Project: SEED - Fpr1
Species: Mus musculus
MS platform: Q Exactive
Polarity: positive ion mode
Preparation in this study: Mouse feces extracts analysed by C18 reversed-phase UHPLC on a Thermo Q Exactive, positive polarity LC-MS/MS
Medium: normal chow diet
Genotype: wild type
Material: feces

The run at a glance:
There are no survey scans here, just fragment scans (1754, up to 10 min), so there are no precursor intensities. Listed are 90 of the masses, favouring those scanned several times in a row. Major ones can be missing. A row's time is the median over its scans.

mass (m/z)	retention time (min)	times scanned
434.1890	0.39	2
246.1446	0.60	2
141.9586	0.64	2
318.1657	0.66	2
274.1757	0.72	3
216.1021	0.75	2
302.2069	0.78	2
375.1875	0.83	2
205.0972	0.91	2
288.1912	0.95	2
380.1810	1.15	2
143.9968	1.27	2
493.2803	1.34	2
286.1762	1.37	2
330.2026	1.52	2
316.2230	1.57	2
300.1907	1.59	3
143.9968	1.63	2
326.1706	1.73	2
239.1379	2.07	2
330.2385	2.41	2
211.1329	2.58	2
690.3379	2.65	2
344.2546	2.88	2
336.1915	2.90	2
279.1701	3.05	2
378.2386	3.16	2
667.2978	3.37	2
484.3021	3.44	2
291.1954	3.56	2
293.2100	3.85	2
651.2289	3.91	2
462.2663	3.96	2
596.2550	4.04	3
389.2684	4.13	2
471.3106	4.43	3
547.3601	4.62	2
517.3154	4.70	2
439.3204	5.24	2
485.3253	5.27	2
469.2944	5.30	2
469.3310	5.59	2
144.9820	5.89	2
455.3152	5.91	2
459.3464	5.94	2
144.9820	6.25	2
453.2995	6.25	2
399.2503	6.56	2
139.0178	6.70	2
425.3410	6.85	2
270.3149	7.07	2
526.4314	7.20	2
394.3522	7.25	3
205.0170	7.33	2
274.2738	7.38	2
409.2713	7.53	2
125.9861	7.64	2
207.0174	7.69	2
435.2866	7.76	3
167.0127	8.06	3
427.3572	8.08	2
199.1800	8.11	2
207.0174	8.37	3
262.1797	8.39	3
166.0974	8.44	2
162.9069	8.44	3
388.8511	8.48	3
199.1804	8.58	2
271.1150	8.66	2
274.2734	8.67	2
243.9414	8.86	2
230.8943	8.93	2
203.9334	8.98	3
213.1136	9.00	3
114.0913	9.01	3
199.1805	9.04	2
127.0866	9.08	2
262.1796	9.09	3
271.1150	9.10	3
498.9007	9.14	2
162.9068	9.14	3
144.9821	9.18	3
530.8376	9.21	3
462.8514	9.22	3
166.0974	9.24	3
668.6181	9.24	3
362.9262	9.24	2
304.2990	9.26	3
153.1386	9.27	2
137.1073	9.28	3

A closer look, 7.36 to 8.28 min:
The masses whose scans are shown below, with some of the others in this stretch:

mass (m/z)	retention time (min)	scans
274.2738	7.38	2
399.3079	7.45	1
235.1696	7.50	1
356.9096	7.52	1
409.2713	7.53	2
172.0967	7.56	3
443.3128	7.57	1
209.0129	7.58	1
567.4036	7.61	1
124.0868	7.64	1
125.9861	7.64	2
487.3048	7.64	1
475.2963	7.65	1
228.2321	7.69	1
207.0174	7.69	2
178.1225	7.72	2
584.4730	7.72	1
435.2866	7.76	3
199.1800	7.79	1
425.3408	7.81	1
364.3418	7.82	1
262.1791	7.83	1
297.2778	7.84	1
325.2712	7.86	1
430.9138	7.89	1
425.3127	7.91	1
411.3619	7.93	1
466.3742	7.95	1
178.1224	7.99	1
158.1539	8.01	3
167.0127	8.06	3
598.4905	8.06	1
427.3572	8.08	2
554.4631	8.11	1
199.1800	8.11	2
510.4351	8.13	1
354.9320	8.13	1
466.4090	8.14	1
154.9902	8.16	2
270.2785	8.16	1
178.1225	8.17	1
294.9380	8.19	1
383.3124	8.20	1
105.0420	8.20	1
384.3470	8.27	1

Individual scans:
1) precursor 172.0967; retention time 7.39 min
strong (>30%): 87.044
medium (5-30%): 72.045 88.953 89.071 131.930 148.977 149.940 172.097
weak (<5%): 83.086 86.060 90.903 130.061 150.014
Composition C8H14NO3+; not identified further. Estimated probability 0.91.
Peak formulas, by exact mass:
m/z 172.097 C8H14NO3+ (precursor)
m/z 87.044 C4H7O2+ (loss of C4H7NO)
m/z 83.086 C6H11+ (loss of C2H3NO3)
m/z 72.045 C3H6NO+

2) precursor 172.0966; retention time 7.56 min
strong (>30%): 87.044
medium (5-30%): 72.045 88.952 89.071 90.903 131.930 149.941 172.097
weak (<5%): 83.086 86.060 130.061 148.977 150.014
Composition C8H14NO3+; not identified further. Estimated probability 0.91.
Peak formulas, by exact mass:
m/z 172.097 C8H14NO3+ (precursor)
m/z 87.044 C4H7O2+ (loss of C4H7NO)
m/z 72.045 C3H6NO+

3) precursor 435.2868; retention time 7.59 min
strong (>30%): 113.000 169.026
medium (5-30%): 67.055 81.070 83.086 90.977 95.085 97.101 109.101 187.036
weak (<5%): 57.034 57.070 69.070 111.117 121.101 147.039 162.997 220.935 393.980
Ion C22H44O6P+, likely [M+H]+ of C22H43O6P; structure open. Estimated probability 0.97.
Peak formulas, by exact mass:
m/z 187.036 C4H12O6P+
m/z 169.026 C4H10O5P+
m/z 113.000 CH6O4P+
m/z 109.101 C8H13+
m/z 97.101 C7H13+
m/z 95.085 C7H11+
m/z 83.086 C6H11+
m/z 81.070 C6H9+
m/z 69.070 C5H9+
m/z 67.055 C5H7+
Candidates for C22H43O6P [M+H]+, with the chance of each:
0.15 CCCCCCCCC=CCCCCCCC=COCC(O)COP(=O)(O)OC (in silico)
0.85 other

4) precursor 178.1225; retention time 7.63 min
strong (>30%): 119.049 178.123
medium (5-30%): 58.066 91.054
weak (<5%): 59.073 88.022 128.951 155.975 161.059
Composition C11H16NO+; not identified further. Estimated probability 1.00. Likely class: Benzene and substituted derivatives.
Peak formulas, by exact mass:
m/z 178.123 C11H16NO+ (precursor)
m/z 119.049 C8H7O+ (loss of C3H9N)
m/z 91.054 C7H7+ (loss of C4H9NO)
m/z 58.066 C3H8N+
Candidates for C11H16NO [M]+, with the chance of each:
0.34 (3-formylphenyl)methyl-trimethylazanium, C[N+](C)(C)Cc1cccc(C=O)c1
0.27 (2-formylphenyl)methyl-trimethylazanium, C[N+](C)(C)Cc1ccccc1C=O
0.16 trimethyl(phenacyl)azanium, C[N+](C)(C)CC(=O)c1ccccc1
0.04 (4-formylphenyl)methyl-trimethylazanium, C[N+](C)(C)Cc1ccc(C=O)cc1
0.19 other

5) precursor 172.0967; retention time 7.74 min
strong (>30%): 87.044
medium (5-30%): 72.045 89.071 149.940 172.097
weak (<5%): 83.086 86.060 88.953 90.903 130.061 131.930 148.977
Composition C8H14NO3+; not identified further. Estimated probability 0.91.
Peak formulas, by exact mass:
m/z 172.097 C8H14NO3+ (precursor)
m/z 87.044 C4H7O2+ (loss of C4H7NO)
m/z 72.045 C3H6NO+

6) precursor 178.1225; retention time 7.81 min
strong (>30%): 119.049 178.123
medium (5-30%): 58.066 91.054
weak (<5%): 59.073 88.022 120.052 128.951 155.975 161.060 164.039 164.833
Composition C11H16NO+; not identified further. Estimated probability 1.00. Likely class: Benzene and substituted derivatives.
Peak formulas, by exact mass:
m/z 178.123 C11H16NO+ (precursor)
m/z 119.049 C8H7O+ (loss of C3H9N)
m/z 91.054 C7H7+ (loss of C4H9NO)
m/z 58.066 C3H8N+
Candidates for C11H16NO [M]+, with the chance of each:
0.34 (3-formylphenyl)methyl-trimethylazanium, C[N+](C)(C)Cc1cccc(C=O)c1
0.27 (2-formylphenyl)methyl-trimethylazanium, C[N+](C)(C)Cc1ccccc1C=O
0.16 trimethyl(phenacyl)azanium, C[N+](C)(C)CC(=O)c1ccccc1
0.04 (4-formylphenyl)methyl-trimethylazanium, C[N+](C)(C)Cc1ccc(C=O)cc1
0.19 other

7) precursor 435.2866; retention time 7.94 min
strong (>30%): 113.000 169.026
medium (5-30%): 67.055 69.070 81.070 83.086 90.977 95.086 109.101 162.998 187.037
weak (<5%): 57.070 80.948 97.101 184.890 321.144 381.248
Ion C22H44O6P+, likely [M+H]+ of C22H43O6P; structure open. Estimated probability 0.97.
Peak formulas, by exact mass:
m/z 187.037 C4H12O6P+
m/z 169.026 C4H10O5P+
m/z 113.000 CH6O4P+
m/z 109.101 C8H13+
m/z 95.086 C7H11+
m/z 83.086 C6H11+
m/z 81.070 C6H9+
m/z 69.070 C5H9+
m/z 67.055 C5H7+
m/z 57.070 C4H9+
Candidates for C22H43O6P [M+H]+, with the chance of each:
0.15 CCCCCCCCC=CCCCCCCC=COCC(O)COP(=O)(O)OC (in silico)
0.85 other

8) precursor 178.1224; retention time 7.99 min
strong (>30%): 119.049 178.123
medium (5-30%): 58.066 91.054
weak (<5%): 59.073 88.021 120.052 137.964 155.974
Composition C11H16NO+; not identified further. Estimated probability 1.00. Likely class: Benzene and substituted derivatives.
Peak formulas, by exact mass:
m/z 178.123 C11H16NO+ (precursor)
m/z 119.049 C8H7O+ (loss of C3H9N)
m/z 91.054 C7H7+ (loss of C4H9NO)
m/z 58.066 C3H8N+
Candidates for C11H16NO [M]+, with the chance of each:
0.34 (3-formylphenyl)methyl-trimethylazanium, C[N+](C)(C)Cc1cccc(C=O)c1
0.27 (2-formylphenyl)methyl-trimethylazanium, C[N+](C)(C)Cc1ccccc1C=O
0.16 trimethyl(phenacyl)azanium, C[N+](C)(C)CC(=O)c1ccccc1
0.04 (4-formylphenyl)methyl-trimethylazanium, C[N+](C)(C)Cc1ccc(C=O)cc1
0.19 other

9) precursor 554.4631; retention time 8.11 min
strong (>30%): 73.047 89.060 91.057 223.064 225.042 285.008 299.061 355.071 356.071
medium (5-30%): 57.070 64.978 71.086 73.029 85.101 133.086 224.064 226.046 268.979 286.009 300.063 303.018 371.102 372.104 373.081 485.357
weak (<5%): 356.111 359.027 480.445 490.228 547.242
Likely siloxane background ion. Estimated probability 0.95.

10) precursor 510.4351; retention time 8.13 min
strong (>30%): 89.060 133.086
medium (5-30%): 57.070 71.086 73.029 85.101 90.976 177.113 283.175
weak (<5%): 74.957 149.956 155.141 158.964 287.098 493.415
Tentatively CCCCCCCCCCCCCCCOCCOCCOCCOCCOCCOCCO or a related isomer (C27H56O7, [M+NH4]+). Estimated probability 0.65. Likely class: Organooxygen compounds.
Peak formulas, by exact mass:
m/z 283.175 C12H27O7+
m/z 85.101 C6H13+
m/z 73.029 C3H5O2+
m/z 71.086 C5H11+
m/z 57.070 C4H9+

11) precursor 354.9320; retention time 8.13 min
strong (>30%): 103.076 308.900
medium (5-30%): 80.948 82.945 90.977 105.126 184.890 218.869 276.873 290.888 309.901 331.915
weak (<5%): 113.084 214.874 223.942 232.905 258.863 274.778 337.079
Likely inorganic or metal-containing ion. Estimated probability 0.80.

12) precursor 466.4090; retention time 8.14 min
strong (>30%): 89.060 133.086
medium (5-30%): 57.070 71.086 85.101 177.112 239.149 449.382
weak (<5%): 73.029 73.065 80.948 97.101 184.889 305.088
Tentatively CCCCCCCCCCCCCCCOCCOCCOCCOCCOCCO or a related isomer (C25H52O6, [M+NH4]+). Estimated probability 0.58. Likely class: Organooxygen compounds.
Peak formulas, by exact mass:
m/z 239.149 C10H23O6+
m/z 85.101 C6H13+
m/z 71.086 C5H11+
m/z 57.070 C4H9+

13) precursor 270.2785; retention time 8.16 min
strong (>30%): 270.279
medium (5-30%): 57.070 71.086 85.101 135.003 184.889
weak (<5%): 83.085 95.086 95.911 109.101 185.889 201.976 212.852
Tentative composition C17H36NO+. Estimated probability 0.88.
Peak formulas, by exact mass:
m/z 270.279 C17H36NO+ (precursor)
m/z 109.101 C8H13+
m/z 95.086 C7H11+
m/z 85.101 C6H13+
m/z 83.085 C6H11+
m/z 71.086 C5H11+
m/z 57.070 C4H9+

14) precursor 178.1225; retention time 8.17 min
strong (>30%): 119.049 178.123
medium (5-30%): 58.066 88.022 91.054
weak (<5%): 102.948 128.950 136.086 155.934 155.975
Composition C11H16NO+; not identified further. Estimated probability 1.00.
Peak formulas, by exact mass:
m/z 178.123 C11H16NO+ (precursor)
m/z 119.049 C8H7O+ (loss of C3H9N)
m/z 91.054 C7H7+ (loss of C4H9NO)
m/z 58.066 C3H8N+
Candidates for C11H16NO [M]+, with the chance of each:
0.34 (3-formylphenyl)methyl-trimethylazanium, C[N+](C)(C)Cc1cccc(C=O)c1
0.27 (2-formylphenyl)methyl-trimethylazanium, C[N+](C)(C)Cc1ccccc1C=O
0.16 trimethyl(phenacyl)azanium, C[N+](C)(C)CC(=O)c1ccccc1
0.04 (4-formylphenyl)methyl-trimethylazanium, C[N+](C)(C)Cc1ccc(C=O)cc1
0.19 other

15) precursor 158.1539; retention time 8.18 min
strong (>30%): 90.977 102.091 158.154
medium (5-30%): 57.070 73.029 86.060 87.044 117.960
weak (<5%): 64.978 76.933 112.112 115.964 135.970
Tentative composition C9H20NO+.

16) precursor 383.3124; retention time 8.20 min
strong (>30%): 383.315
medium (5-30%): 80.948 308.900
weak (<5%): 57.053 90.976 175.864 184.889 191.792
Tentative composition C21H44NaO4+. This ion alone may not settle the call.

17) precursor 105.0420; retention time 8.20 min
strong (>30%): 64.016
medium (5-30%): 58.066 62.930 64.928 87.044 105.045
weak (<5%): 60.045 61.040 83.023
Unknown.

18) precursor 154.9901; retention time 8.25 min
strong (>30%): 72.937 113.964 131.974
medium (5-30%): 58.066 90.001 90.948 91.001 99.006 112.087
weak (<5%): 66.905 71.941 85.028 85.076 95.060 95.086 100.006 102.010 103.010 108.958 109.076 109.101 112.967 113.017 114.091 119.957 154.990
Reads as iron adduct ion (FeC4H7N2O+). Estimated probability 0.93.

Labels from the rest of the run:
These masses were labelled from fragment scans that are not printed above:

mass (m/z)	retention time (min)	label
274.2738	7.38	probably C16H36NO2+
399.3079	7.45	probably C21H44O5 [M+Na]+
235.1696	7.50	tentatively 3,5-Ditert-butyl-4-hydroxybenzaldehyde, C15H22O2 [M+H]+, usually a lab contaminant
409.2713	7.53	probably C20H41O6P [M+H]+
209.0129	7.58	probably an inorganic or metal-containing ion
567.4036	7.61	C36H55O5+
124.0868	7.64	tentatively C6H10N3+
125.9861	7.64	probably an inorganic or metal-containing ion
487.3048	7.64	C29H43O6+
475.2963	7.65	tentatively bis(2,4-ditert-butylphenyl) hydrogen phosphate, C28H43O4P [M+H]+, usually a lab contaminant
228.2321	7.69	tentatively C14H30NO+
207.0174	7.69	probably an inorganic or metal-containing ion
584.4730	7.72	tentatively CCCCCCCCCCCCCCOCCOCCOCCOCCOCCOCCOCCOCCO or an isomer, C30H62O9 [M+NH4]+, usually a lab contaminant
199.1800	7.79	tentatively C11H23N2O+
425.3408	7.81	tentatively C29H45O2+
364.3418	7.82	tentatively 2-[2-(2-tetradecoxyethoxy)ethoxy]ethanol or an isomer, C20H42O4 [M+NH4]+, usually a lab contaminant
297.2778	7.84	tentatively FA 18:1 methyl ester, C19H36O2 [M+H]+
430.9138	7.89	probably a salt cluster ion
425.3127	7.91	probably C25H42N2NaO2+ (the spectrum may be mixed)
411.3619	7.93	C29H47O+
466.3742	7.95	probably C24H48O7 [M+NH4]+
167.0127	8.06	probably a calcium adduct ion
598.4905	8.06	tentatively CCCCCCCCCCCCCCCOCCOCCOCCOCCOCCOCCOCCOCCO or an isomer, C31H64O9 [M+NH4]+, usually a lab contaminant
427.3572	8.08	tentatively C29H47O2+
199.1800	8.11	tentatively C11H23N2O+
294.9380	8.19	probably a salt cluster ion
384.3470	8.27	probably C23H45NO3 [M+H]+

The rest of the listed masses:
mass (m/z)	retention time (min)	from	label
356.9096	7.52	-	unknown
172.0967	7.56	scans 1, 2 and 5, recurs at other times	C8H14NO3+ (perhaps background, or a peak's tail)
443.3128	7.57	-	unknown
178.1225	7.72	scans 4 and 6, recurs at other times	C11H16NO+ (perhaps background, or a peak's tail)
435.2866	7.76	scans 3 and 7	probably C22H43O6P [M+H]+
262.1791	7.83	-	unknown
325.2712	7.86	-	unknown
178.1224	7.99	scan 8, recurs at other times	C11H16NO+ (perhaps background, or a peak's tail)
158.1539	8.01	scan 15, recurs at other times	tentatively C9H20NO+ (perhaps background, or a peak's tail)
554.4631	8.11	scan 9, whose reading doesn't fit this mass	unknown
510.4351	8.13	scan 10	tentatively CCCCCCCCCCCCCCCOCCOCCOCCOCCOCCOCCO or an isomer, C27H56O7 [M+NH4]+, usually a lab contaminant
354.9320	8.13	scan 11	probably an inorganic or metal-containing ion
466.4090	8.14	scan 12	tentatively CCCCCCCCCCCCCCCOCCOCCOCCOCCOCCO or an isomer, C25H52O6 [M+NH4]+, usually a lab contaminant
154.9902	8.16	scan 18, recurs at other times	probably an iron adduct ion (perhaps background, or a peak's tail)
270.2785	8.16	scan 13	tentatively C17H36NO+
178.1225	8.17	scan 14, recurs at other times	C11H16NO+ (perhaps background, or a peak's tail)
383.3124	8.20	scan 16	tentatively C21H44NaO4+
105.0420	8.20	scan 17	unknown